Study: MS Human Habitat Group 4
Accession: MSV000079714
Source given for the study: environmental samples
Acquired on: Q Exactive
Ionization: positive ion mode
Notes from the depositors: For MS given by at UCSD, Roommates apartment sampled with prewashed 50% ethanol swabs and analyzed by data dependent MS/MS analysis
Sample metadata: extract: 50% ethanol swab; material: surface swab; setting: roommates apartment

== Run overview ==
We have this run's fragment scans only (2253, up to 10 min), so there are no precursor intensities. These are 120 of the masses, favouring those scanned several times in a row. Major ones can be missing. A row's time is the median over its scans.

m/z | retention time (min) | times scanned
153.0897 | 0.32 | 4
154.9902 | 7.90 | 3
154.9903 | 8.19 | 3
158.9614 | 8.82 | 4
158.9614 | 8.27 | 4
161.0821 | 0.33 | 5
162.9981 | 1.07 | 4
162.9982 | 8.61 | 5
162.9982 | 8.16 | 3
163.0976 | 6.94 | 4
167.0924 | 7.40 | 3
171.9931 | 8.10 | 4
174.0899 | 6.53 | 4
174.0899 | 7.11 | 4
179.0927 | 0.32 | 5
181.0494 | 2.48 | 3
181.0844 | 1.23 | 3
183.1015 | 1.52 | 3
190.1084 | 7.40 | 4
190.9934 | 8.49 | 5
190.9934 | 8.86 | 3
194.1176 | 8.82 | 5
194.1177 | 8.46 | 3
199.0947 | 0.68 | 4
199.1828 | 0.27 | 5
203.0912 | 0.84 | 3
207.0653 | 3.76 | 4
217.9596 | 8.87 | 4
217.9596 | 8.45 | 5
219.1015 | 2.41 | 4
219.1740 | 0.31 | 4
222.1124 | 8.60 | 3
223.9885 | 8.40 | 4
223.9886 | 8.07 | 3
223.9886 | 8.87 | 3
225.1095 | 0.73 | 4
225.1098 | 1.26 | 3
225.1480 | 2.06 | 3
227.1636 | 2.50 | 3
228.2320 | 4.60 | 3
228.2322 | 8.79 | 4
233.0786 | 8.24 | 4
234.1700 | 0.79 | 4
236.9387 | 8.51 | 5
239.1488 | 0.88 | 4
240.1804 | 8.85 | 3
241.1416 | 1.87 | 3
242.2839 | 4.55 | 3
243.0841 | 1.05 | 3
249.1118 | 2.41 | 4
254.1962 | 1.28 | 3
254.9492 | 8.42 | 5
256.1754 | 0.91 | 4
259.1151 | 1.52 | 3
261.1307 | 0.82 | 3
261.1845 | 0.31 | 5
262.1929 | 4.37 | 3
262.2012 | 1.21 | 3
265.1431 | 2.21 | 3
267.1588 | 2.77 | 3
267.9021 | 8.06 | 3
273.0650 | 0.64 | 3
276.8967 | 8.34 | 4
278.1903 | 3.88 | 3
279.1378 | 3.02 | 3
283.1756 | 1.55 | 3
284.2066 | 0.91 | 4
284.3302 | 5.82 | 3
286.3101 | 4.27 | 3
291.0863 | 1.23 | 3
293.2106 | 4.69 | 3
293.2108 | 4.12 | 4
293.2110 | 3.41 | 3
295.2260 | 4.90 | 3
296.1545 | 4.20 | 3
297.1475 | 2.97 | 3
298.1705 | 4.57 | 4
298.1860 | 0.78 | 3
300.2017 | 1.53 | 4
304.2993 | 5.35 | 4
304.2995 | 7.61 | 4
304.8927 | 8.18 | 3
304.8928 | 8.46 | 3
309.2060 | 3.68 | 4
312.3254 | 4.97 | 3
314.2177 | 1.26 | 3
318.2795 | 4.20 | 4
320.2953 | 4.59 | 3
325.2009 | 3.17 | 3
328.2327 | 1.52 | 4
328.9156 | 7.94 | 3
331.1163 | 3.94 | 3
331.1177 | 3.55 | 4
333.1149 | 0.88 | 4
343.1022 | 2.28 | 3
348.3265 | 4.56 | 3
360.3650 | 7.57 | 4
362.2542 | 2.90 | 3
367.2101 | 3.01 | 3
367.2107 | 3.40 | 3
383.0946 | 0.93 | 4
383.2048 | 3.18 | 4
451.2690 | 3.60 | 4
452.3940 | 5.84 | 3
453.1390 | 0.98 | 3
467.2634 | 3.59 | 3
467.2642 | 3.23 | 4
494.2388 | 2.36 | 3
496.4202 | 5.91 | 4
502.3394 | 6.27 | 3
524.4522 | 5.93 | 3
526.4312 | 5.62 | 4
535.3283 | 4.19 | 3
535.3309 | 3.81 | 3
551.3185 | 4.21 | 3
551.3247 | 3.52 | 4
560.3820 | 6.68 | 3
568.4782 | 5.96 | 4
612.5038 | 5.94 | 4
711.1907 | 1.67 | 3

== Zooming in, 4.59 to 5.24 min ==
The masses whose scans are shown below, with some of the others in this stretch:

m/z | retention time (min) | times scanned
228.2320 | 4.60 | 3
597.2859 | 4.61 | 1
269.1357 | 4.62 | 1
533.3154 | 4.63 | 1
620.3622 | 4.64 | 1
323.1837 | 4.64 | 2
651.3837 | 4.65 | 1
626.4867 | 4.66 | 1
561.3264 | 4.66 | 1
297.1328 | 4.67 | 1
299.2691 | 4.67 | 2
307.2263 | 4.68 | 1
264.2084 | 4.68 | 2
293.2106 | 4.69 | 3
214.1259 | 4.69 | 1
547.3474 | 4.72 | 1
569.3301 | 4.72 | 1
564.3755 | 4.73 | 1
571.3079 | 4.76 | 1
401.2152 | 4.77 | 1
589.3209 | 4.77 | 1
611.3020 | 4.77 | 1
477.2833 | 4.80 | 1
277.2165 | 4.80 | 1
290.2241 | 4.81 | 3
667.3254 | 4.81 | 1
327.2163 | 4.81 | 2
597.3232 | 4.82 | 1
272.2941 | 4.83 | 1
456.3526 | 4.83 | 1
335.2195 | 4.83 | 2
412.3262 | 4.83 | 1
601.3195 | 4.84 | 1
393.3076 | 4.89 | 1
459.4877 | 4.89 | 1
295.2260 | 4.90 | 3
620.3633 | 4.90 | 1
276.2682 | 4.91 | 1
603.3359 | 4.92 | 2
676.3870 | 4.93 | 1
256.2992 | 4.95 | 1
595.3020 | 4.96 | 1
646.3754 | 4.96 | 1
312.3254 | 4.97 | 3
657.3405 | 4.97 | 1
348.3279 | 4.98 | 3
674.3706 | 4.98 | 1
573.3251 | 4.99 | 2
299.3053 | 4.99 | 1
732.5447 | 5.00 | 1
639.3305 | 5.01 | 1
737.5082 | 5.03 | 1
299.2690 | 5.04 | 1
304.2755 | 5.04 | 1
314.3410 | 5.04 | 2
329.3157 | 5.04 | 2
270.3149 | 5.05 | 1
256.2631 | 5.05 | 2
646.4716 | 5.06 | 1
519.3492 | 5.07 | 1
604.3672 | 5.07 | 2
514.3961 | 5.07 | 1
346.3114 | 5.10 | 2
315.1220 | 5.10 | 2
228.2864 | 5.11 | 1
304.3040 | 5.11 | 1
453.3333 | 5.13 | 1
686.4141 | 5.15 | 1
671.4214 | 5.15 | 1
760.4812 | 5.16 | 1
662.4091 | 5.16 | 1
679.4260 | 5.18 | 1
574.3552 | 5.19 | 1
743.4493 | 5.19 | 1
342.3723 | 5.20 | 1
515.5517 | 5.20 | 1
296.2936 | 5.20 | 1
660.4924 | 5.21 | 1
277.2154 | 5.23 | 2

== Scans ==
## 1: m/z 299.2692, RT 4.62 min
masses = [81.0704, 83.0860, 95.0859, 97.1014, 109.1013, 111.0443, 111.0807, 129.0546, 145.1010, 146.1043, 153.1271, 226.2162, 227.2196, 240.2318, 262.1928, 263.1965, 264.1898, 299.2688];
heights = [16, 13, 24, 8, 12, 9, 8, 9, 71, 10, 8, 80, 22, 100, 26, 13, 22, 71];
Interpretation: Ion formula probably C17H35N2O2+. A better scan would help confirm this.
Annotated peaks: 81.0704 = C6H9+; 83.0860 = C6H11+; 95.0859 = C7H11+; 97.1014 = C7H13+; 109.1013 = C8H13+ (loss of C9H22N2O2); 111.0443 = C6H7O2+; 111.0807 = C7H11O+ (loss of C10H24N2O); 145.1010 = C11H13+; 153.1271 = C10H17O+ (loss of C7H18N2O); 226.2162 = C14H28NO+ (loss of C3H7NO); 240.2318 = C15H30NO+ (loss of C2H5NO); 299.2688 = C17H35N2O2+ (precursor)

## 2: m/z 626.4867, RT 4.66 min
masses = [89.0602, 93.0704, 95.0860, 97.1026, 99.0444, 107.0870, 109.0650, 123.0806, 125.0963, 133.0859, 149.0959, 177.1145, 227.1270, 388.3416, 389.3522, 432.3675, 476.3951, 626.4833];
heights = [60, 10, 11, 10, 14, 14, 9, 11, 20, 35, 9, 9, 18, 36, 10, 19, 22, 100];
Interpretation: By mass alone: 125.0963 C8H13O+, 123.0806 C8H11O+, 109.0650 C7H9O+, 99.0444 C5H7O2+, 95.0860 C7H11+, 93.0704 C7H9+, 89.0602 C4H9O2+. Possible markers: 89.0602 (polyethylene glycol unit).

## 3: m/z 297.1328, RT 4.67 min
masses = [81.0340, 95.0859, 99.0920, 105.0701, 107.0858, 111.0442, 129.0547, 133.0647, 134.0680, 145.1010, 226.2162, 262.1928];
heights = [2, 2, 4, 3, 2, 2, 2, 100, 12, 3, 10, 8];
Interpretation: Ion C15H21O6+, likely [M+H]+ of C15H20O6; structure open.
Annotated peaks: 133.0647 = C9H9O+ (loss of C6H12O5)

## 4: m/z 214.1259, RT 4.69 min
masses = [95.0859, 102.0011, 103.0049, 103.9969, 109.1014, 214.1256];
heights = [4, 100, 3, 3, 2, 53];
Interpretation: C11H19NOS, seen as [M+H]+; assigned to Octhilinone, CCCCCCCCn1sccc1=O.
Annotated peaks: 95.0859 = C7H11+ (loss of C4H9NOS); 102.0011 = C3H4NOS+ (loss of C8H16); 214.1256 = C11H20NOS+ (precursor)
Structure candidates for C11H19NOS [M+H]+, most likely first: 0.94 Octhilinone, CCCCCCCCn1sccc1=O; 0.06 other

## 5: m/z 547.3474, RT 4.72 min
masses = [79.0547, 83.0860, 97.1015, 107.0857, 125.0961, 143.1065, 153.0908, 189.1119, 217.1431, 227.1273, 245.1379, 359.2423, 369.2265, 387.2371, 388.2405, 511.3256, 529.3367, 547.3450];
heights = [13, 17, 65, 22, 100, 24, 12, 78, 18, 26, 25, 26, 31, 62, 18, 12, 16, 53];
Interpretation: Ion C28H51O10+, likely [M+H]+ of C28H50O10; structure open.
Annotated peaks: 79.0547 = C6H7+; 83.0860 = C6H11+; 97.1015 = C7H13+; 107.0857 = C8H11+; 125.0961 = C8H13O+; 143.1065 = C8H15O2+; 153.0908 = C9H13O2+; 189.1119 = C9H17O4+; 217.1431 = C11H21O4+; 227.1273 = C12H19O4+; 245.1379 = C12H21O5+; 359.2423 = C19H35O6+ (loss of C9H16O4); 369.2265 = C20H33O6+ (loss of C8H18O4); 387.2371 = C20H35O7+ (loss of C8H16O3); 511.3256 = C28H47O8+ (loss of 2 H2O); 529.3367 = C28H49O9+ (loss of H2O); 547.3450 = C28H51O10+ (precursor)

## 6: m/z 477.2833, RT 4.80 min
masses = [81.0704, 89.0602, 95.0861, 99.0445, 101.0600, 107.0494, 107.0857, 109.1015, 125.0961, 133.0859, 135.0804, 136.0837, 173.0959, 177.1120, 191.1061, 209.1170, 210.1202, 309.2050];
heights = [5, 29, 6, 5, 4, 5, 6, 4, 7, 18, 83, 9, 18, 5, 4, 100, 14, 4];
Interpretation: [M+H]+ of C27H40O7; best candidate, uncertain: CCCCOCCOCC(O)COc1ccc(C(C)(C)c2ccc(OCC(O)CO)cc2)cc1.
Annotated peaks: 81.0704 = C6H9+; 95.0861 = C7H11+; 99.0445 = C5H7O2+; 101.0600 = C5H9O2+; 107.0494 = C7H7O+; 107.0857 = C8H11+; 125.0961 = C8H13O+; 135.0804 = C9H11O+; 173.0959 = C12H13O+; 209.1170 = C12H17O3+
Structure candidates for C27H40O7 [M+H]+, most likely first: 0.70 CCCCOCCOCC(O)COc1ccc(C(C)(C)c2ccc(OCC(O)CO)cc2)cc1; 0.30 other

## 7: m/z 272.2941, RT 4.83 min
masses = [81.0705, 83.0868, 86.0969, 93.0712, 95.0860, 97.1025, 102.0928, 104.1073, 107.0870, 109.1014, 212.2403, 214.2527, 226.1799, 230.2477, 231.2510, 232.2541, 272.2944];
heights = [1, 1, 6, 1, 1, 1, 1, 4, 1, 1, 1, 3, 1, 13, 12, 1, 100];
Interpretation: The ion is C17H38NO+. Likely class: Organonitrogen compounds.
Annotated peaks: 81.0705 = C6H9+; 86.0969 = C5H12N+ (loss of C12H26O); 95.0860 = C7H11+; 104.1073 = C5H14NO+ (loss of C12H24); 109.1014 = C8H13+; 214.2527 = C14H32N+ (loss of C3H6O); 230.2477 = C14H32NO+ (loss of C3H6); 272.2944 = C17H38NO+ (precursor)
Structure candidates for C17H38NO [M]+, most likely first: 0.10 dodecyl-(2-hydroxypropyl)-dimethylazanium, CCCCCCCCCCCC[N+](C)(C)CC(C)O; 0.03 dodecyl-(3-hydroxypropyl)-dimethylazanium, CCCCCCCCCCCC[N+](C)(C)CCCO; 0.87 other

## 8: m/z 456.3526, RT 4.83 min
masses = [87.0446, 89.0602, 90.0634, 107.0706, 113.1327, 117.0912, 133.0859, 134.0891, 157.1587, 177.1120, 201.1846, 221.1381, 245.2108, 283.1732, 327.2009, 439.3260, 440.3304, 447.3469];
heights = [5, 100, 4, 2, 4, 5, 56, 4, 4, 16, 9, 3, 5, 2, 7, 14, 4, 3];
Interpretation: [M+NH4]+ of C22H46O8; best candidate, uncertain: CCCCCCCCOCCOCCOCCOCCOCCOCCOCCO.
Annotated peaks: 87.0446 = C4H7O2+; 89.0602 = C4H9O2+; 117.0912 = C6H13O2+; 157.1587 = C10H21O+; 177.1120 = C8H17O4+; 201.1846 = C12H25O2+; 245.2108 = C14H29O3+; 327.2009 = C14H31O8+ (loss of C8H19N); 439.3260 = C22H47O8+ (loss of NH3)
Structure candidates for C22H46O8 [M+NH4]+, most likely first: 0.50 CCCCCCCCOCCOCCOCCOCCOCCOCCOCCO; 0.07 CCCCC(CC)COCCOCCOCCOCCOCCOCCOCCO; 0.43 other

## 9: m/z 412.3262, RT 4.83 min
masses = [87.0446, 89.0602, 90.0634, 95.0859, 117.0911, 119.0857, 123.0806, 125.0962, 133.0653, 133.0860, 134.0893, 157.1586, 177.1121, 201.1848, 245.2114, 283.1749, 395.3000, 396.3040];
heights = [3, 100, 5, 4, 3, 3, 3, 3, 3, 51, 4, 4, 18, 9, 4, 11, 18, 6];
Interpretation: Ion C20H46NO7+, likely [M+NH4]+ of C20H42O7; structure open.
Annotated peaks: 89.0602 = C4H9O2+; 157.1586 = C10H21O+; 177.1121 = C8H17O4+; 201.1848 = C12H25O2+; 283.1749 = C12H27O7+ (loss of C8H19N); 395.3000 = C20H43O7+ (loss of NH3)
Structure candidates for C20H42O7 [M+NH4]+, most likely first: 0.38 CCCCCCCCOCCOCCOCCOCCOCCOCCO; 0.04 CCCCC(CC)COCCOCCOCCOCCOCCOCCO; 0.58 other

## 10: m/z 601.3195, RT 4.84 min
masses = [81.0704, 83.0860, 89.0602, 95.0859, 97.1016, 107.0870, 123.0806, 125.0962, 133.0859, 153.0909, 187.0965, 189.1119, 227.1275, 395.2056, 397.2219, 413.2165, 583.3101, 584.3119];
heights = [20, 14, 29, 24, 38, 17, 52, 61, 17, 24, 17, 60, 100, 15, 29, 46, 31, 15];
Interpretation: Ion C30H49O12+, likely [M+H]+ of C30H48O12; structure open.
Annotated peaks: 81.0704 = C6H9+; 83.0860 = C6H11+; 89.0602 = C4H9O2+; 95.0859 = C7H11+; 97.1016 = C7H13+; 123.0806 = C8H11O+; 125.0962 = C8H13O+; 153.0909 = C9H13O2+; 187.0965 = C9H15O4+; 189.1119 = C9H17O4+; 227.1275 = C12H19O4+; 395.2056 = C21H31O7+; 397.2219 = C21H33O7+; 413.2165 = C21H33O8+ (loss of C9H16O4); 583.3101 = C30H47O11+ (loss of H2O)

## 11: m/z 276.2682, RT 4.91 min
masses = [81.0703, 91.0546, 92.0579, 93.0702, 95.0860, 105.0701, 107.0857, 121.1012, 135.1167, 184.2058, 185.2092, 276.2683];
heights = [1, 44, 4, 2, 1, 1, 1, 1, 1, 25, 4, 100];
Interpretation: The ion is C19H34N+. Likely class: Benzene and substituted derivatives.
Annotated peaks: 91.0546 = C7H7+ (loss of C12H27N); 184.2058 = C12H26N+ (loss of C7H8); 276.2683 = C19H34N+ (precursor)

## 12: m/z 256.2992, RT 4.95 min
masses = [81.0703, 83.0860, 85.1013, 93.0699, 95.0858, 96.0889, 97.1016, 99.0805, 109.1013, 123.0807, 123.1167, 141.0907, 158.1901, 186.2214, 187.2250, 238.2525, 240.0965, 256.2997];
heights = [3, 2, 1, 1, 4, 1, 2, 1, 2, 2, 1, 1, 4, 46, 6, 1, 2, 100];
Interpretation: The ion is C17H38N+. Likely class: Organonitrogen compounds.
Annotated peaks: 83.0860 = C6H11+; 158.1901 = C10H24N+ (loss of C7H14); 186.2214 = C12H28N+ (loss of C5H10); 256.2997 = C17H38N+ (precursor)

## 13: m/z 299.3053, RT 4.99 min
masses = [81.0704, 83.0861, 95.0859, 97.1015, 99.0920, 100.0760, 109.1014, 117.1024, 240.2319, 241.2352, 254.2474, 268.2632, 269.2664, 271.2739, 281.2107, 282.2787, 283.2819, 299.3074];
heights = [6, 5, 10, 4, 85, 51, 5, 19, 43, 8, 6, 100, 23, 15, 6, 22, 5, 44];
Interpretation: Ion C18H39N2O+, likely [M+H]+ of C18H38N2O; structure open.
Annotated peaks: 81.0704 = C6H9+; 83.0861 = C6H11+; 95.0859 = C7H11+; 99.0920 = C5H11N2+; 100.0760 = C5H10NO+ (loss of C13H29N); 109.1014 = C8H13+; 117.1024 = C5H13N2O+ (loss of C13H26); 240.2319 = C15H30NO+ (loss of C3H9N); 254.2474 = C16H32NO+ (loss of C2H7N); 268.2632 = C17H34NO+ (loss of CH5N); 271.2739 = C16H35N2O+ (loss of C2H4); 282.2787 = C18H36NO+ (loss of NH3); 299.3074 = C18H39N2O+ (precursor)
Structure candidates for C18H38N2O [M+H]+, most likely first: 0.18 N-[3-(methylamino)propyl]tetradecanamide, CCCCCCCCCCCCCC(=O)NCCCNC; 0.82 other

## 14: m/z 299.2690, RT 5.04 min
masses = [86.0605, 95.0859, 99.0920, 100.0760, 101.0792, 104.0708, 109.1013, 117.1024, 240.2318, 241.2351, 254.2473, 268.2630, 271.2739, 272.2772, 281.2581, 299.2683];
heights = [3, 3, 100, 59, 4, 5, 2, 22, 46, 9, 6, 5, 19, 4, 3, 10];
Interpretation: Ion C17H35N2O2+, likely [M+H]+ of C17H34N2O2; structure open.
Annotated peaks: 99.0920 = C5H11N2+; 100.0760 = C5H10NO+ (loss of C12H25NO); 104.0708 = C4H10NO2+ (loss of C13H25N); 117.1024 = C5H13N2O+ (loss of C12H22O); 240.2318 = C15H30NO+ (loss of C2H5NO); 254.2473 = C16H32NO+ (loss of CH3NO); 271.2739 = C16H35N2O+ (loss of CO); 299.2683 = C17H35N2O2+ (precursor)
Structure candidates for C17H34N2O2 [M+H]+, most likely first: 0.08 CCCCCCCCCCCC(=O)NCCCN(C)C=O (in silico); 0.03 CCCCCCCCCCCC(=O)NCCCCNC=O (in silico); 0.89 other

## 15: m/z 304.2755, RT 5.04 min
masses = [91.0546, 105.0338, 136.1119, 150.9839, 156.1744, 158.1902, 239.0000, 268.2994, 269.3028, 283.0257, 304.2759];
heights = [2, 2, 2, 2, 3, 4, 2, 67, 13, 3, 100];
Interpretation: Neutral losses: HCl to 268.2994. By mass alone: 158.1902 C10H24N+.

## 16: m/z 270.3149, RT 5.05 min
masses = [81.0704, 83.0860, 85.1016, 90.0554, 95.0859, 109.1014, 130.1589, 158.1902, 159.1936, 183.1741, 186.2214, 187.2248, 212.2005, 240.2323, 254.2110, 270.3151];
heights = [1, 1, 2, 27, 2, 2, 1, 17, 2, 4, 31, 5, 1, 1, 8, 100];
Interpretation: The ion is C18H40N+. Likely class: Organonitrogen compounds.
Annotated peaks: 85.1016 = C6H13+ (loss of C12H27N); 158.1902 = C10H24N+ (loss of C8H16); 186.2214 = C12H28N+ (loss of C6H12); 270.3151 = C18H40N+ (precursor)

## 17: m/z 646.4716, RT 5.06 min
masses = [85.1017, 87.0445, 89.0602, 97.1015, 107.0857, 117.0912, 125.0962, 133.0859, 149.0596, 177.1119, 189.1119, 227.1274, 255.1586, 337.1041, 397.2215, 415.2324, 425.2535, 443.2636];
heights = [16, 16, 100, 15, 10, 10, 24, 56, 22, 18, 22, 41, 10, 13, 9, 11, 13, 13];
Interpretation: Ion C31H68NO12+, likely [M+NH4]+ of C31H64O12; structure open.
Annotated peaks: 85.1017 = C6H13+; 87.0445 = C4H7O2+; 89.0602 = C4H9O2+; 97.1015 = C7H13+; 107.0857 = C8H11+; 117.0912 = C6H13O2+; 125.0962 = C8H13O+; 149.0596 = C9H9O2+; 177.1119 = C8H17O4+; 189.1119 = C9H17O4+; 227.1274 = C12H19O4+; 255.1586 = C14H23O4+
Structure candidates for C31H64O12 [M+NH4]+, most likely first: 0.36 CCCCCCCCCOCCOCCOCCOCCOCCOCCOCCOCCOCCOCCOCCO; 0.64 other

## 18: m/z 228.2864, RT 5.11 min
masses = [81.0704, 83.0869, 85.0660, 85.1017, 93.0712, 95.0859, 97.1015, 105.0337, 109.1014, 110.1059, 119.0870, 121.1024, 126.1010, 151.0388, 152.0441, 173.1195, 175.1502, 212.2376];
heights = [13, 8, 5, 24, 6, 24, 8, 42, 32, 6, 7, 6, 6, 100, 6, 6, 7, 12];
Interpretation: No annotation.

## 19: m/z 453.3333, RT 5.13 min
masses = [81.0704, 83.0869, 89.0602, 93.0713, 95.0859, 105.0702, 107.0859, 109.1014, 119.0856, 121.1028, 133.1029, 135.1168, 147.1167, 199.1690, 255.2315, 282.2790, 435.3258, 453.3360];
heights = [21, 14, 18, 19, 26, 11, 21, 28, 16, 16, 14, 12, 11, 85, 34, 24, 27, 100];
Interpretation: The ion is C30H45O3+.
Annotated peaks: 81.0704 = C6H9+; 95.0859 = C7H11+; 105.0702 = C8H9+; 107.0859 = C8H11+; 109.1014 = C8H13+; 119.0856 = C9H11+; 135.1168 = C10H15+; 147.1167 = C11H15+; 199.1690 = C12H23O2+; 255.2315 = C16H31O2+ (loss of C14H14O); 435.3258 = C30H43O2+ (loss of H2O); 453.3360 = C30H45O3+ (precursor)

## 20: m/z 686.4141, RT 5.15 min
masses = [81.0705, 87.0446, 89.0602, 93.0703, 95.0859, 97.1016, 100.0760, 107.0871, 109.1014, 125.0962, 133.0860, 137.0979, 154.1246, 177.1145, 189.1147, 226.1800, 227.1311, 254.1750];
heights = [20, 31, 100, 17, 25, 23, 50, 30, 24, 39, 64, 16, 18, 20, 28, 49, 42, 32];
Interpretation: By mass alone: 125.0962 C8H13O+, 109.1014 C8H13+, 100.0760 C5H10NO+, 97.1016 C7H13+, 95.0859 C7H11+, 93.0703 C7H9+, 89.0602 C4H9O2+, 87.0446 C4H7O2+, 81.0705 C6H9+. Possible markers: 89.0602 (polyethylene glycol unit).

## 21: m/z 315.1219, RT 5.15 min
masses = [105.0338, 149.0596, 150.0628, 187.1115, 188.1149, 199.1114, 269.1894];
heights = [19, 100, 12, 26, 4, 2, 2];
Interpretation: Likely Diethylene glycol dibenzoate, O=C(OCCOCCOC(=O)c1ccccc1)c1ccccc1 or a close isomer (C18H18O5, [M+H]+).
Annotated peaks: 105.0338 = C7H5O+; 149.0596 = C9H9O2+ (loss of C9H10O3); 187.1115 = C13H15O+ (loss of C5H4O4)
Structure candidates for C18H18O5 [M+H]+, most likely first: 0.41 Diethylene glycol dibenzoate, O=C(OCCOCCOC(=O)c1ccccc1)c1ccccc1; 0.59 other

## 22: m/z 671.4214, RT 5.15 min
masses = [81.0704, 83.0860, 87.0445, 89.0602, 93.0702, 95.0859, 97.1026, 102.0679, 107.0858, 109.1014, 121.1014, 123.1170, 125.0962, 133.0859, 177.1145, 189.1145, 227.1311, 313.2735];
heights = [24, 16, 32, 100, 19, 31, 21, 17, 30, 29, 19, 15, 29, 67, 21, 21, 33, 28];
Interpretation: By mass alone: 125.0962 C8H13O+, 123.1170 C9H15+, 121.1014 C9H13+, 109.1014 C8H13+, 107.0858 C8H11+, 95.0859 C7H11+, 93.0702 C7H9+, 89.0602 C4H9O2+, 87.0445 C4H7O2+, 83.0860 C6H11+, 81.0704 C6H9+. Possible markers: 89.0602 (polyethylene glycol unit).

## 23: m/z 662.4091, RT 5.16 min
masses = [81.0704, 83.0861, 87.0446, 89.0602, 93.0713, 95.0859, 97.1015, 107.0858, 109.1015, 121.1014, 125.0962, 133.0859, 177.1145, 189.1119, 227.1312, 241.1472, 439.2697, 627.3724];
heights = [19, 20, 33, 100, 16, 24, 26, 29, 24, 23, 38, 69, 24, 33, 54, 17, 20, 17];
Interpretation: Ion formula probably C33H60NO12+. This ion alone may not settle the call.
Annotated peaks: 81.0704 = C6H9+; 83.0861 = C6H11+; 87.0446 = C4H7O2+; 89.0602 = C4H9O2+; 95.0859 = C7H11+; 97.1015 = C7H13+; 107.0858 = C8H11+; 109.1015 = C8H13+; 121.1014 = C9H13+; 125.0962 = C8H13O+; 177.1145 = C11H15NO+•; 189.1119 = C9H17O4+; 227.1312 = C15H17NO+•; 241.1472 = C16H19NO+•; 439.2697 = C24H39O7+; 627.3724 = C33H55O11+ (loss of H2O + NH3)

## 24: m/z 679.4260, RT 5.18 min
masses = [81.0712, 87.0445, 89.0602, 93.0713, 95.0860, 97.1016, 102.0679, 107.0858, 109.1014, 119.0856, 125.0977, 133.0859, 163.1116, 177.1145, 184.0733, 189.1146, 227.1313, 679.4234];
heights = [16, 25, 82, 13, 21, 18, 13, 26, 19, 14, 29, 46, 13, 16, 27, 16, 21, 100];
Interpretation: By mass alone: 119.0856 C9H11+, 109.1014 C8H13+, 107.0858 C8H11+, 97.1016 C7H13+, 95.0860 C7H11+, 89.0602 C4H9O2+, 87.0445 C4H7O2+. Possible markers: 89.0602 (polyethylene glycol unit).

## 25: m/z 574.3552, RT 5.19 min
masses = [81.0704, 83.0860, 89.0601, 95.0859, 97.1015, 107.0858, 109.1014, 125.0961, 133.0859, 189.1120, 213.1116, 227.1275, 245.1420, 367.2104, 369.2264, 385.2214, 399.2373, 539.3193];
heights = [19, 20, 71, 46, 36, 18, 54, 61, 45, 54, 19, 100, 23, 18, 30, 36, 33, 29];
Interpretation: Neutral losses: H2O + NH3 to 539.3193. By mass alone: 125.0961 C8H13O+, 109.1014 C8H13+, 107.0858 C8H11+, 97.1015 C7H13+, 95.0859 C7H11+, 89.0601 C4H9O2+, 83.0860 C6H11+, 81.0704 C6H9+. Possible markers: 89.0601 (polyethylene glycol unit).

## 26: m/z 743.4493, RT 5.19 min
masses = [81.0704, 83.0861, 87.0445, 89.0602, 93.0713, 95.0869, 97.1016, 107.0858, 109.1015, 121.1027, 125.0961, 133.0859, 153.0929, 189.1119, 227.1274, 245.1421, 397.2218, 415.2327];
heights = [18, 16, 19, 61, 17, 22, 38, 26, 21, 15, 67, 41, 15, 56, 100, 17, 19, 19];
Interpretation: By mass alone: 125.0961 C8H13O+, 109.1015 C8H13+, 107.0858 C8H11+, 97.1016 C7H13+, 89.0602 C4H9O2+, 87.0445 C4H7O2+, 83.0861 C6H11+, 81.0704 C6H9+. Possible markers: 89.0602 (polyethylene glycol unit).

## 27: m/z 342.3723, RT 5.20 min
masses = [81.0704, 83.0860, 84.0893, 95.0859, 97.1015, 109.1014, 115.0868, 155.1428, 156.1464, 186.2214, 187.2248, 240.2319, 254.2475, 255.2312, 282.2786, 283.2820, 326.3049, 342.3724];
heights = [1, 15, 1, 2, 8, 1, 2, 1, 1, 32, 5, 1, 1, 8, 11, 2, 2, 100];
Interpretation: Ion formula probably C22H48NO+. The call may need more than this one scan.
Annotated peaks: 81.0704 = C6H9+; 83.0860 = C6H11+; 95.0859 = C7H11+; 97.1015 = C7H13+; 155.1428 = C10H19O+; 186.2214 = C12H28N+ (loss of C10H20O); 342.3724 = C22H48NO+ (precursor)

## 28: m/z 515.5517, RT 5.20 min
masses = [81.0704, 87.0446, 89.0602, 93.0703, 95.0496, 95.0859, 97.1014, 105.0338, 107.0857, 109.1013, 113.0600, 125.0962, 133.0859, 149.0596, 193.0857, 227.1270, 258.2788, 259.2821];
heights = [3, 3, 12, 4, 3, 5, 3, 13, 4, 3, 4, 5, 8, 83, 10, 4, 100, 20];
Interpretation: The ion at 258.2788 would be the monomer if this is a proton-bound dimer. By mass alone: 89.0602 C4H9O2+.

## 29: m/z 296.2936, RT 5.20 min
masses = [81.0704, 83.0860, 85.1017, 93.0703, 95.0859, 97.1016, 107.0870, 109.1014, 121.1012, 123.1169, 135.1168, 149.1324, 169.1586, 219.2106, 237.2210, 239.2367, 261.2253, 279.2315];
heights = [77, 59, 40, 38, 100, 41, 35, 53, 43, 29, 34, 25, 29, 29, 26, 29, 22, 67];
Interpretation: Neutral losses: C3H9N to 237.2210. By mass alone: 123.1169 C9H15+, 109.1014 C8H13+, 97.1016 C7H13+, 95.0859 C7H11+, 93.0703 C7H9+, 85.1017 C6H13+, 83.0860 C6H11+, 81.0704 C6H9+.

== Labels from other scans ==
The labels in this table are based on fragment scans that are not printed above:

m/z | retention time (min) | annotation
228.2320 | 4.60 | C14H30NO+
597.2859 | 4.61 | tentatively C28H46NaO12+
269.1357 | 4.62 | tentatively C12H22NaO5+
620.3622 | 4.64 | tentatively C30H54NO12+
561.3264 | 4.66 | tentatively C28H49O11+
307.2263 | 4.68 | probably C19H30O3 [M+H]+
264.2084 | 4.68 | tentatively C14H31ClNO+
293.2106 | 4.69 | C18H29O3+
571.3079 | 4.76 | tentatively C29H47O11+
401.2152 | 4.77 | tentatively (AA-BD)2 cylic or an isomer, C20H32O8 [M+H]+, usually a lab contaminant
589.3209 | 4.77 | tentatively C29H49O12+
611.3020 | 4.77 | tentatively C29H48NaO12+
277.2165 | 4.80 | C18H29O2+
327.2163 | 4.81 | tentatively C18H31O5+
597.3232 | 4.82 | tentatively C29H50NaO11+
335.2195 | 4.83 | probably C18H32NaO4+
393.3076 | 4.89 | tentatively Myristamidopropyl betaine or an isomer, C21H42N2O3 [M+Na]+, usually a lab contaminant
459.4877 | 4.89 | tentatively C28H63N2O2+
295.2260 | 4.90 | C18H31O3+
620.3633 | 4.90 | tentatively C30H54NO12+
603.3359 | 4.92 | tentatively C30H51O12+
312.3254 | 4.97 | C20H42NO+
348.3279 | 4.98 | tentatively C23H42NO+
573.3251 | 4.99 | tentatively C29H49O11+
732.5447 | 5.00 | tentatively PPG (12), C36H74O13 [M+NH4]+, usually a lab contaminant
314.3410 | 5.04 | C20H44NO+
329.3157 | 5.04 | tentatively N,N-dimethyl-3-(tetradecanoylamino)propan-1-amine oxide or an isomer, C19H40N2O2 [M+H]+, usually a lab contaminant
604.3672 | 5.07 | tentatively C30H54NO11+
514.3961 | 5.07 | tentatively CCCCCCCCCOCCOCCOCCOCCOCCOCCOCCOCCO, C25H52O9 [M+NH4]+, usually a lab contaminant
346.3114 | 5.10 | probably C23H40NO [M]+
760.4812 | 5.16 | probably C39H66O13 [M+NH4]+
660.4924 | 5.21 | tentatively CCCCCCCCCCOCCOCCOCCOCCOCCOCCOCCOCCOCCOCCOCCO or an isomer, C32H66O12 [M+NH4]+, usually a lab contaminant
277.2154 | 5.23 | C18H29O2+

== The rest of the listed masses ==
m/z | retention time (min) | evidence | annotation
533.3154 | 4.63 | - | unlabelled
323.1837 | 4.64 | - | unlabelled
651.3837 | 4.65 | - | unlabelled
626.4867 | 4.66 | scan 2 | unlabelled
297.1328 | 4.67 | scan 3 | probably C15H20O6 [M+H]+
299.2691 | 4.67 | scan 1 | tentatively C17H35N2O2+
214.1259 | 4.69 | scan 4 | Octhilinone, C11H19NOS [M+H]+, usually a lab contaminant
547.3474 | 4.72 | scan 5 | probably C28H50O10 [M+H]+
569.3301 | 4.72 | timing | probably [M+Na]+ of the molecule that gives 547.3474 (C28H50O10)
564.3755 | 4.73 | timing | probably [M+NH4]+ of the molecule that gives 547.3474 (C28H50O10)
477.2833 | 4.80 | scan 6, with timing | tentatively CCCCOCCOCC(O)COc1ccc(C(C)(C)c2ccc(OCC(O)CO)cc2)cc1, C27H40O7 [M+H]+, usually a lab contaminant, though it may just be [M+K]+ of the molecule that gives 456.3526 (tentatively CCCCCCCCOCCOCCOCCOCCOCCOCCOCCO), usually a lab contaminant
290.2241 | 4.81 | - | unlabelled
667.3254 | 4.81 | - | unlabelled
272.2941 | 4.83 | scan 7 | C17H38NO+
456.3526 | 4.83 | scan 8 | tentatively CCCCCCCCOCCOCCOCCOCCOCCOCCOCCO, C22H46O8 [M+NH4]+, usually a lab contaminant
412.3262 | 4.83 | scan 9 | probably C20H42O7 [M+NH4]+, in a PEG-type series, so probably a contaminant
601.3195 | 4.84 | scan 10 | probably C30H48O12 [M+H]+
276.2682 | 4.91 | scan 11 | C19H34N+
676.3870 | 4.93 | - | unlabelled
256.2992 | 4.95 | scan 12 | C17H38N+
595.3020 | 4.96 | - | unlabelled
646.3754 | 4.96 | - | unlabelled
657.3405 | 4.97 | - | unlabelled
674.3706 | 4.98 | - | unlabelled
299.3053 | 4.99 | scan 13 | probably C18H38N2O [M+H]+
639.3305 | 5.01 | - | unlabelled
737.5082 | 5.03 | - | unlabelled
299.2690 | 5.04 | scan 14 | probably C17H34N2O2 [M+H]+
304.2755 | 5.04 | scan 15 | unlabelled
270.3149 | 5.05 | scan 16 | C18H40N+
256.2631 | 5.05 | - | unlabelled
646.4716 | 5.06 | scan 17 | probably C31H64O12 [M+NH4]+
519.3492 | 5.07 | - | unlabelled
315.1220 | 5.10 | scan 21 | likely Diethylene glycol dibenzoate or an isomer, C18H18O5 [M+H]+, usually a lab contaminant
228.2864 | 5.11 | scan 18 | unlabelled
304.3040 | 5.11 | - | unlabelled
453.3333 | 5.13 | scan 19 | C30H45O3+
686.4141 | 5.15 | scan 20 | unlabelled
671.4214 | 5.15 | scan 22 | unlabelled
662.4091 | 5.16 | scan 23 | tentatively C33H60NO12+
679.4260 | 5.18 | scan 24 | unlabelled
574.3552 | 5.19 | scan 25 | unlabelled
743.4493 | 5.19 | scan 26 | unlabelled
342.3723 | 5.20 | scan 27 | tentatively C22H48NO+
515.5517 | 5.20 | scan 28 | unlabelled
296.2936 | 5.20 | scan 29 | unlabelled

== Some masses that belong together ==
- At 4.72 min, 3 masses probably come from one molecule, C28H50O10: 547.3474 [M+H]+, 569.3301 [M+Na]+ and 564.3755 [M+NH4]+.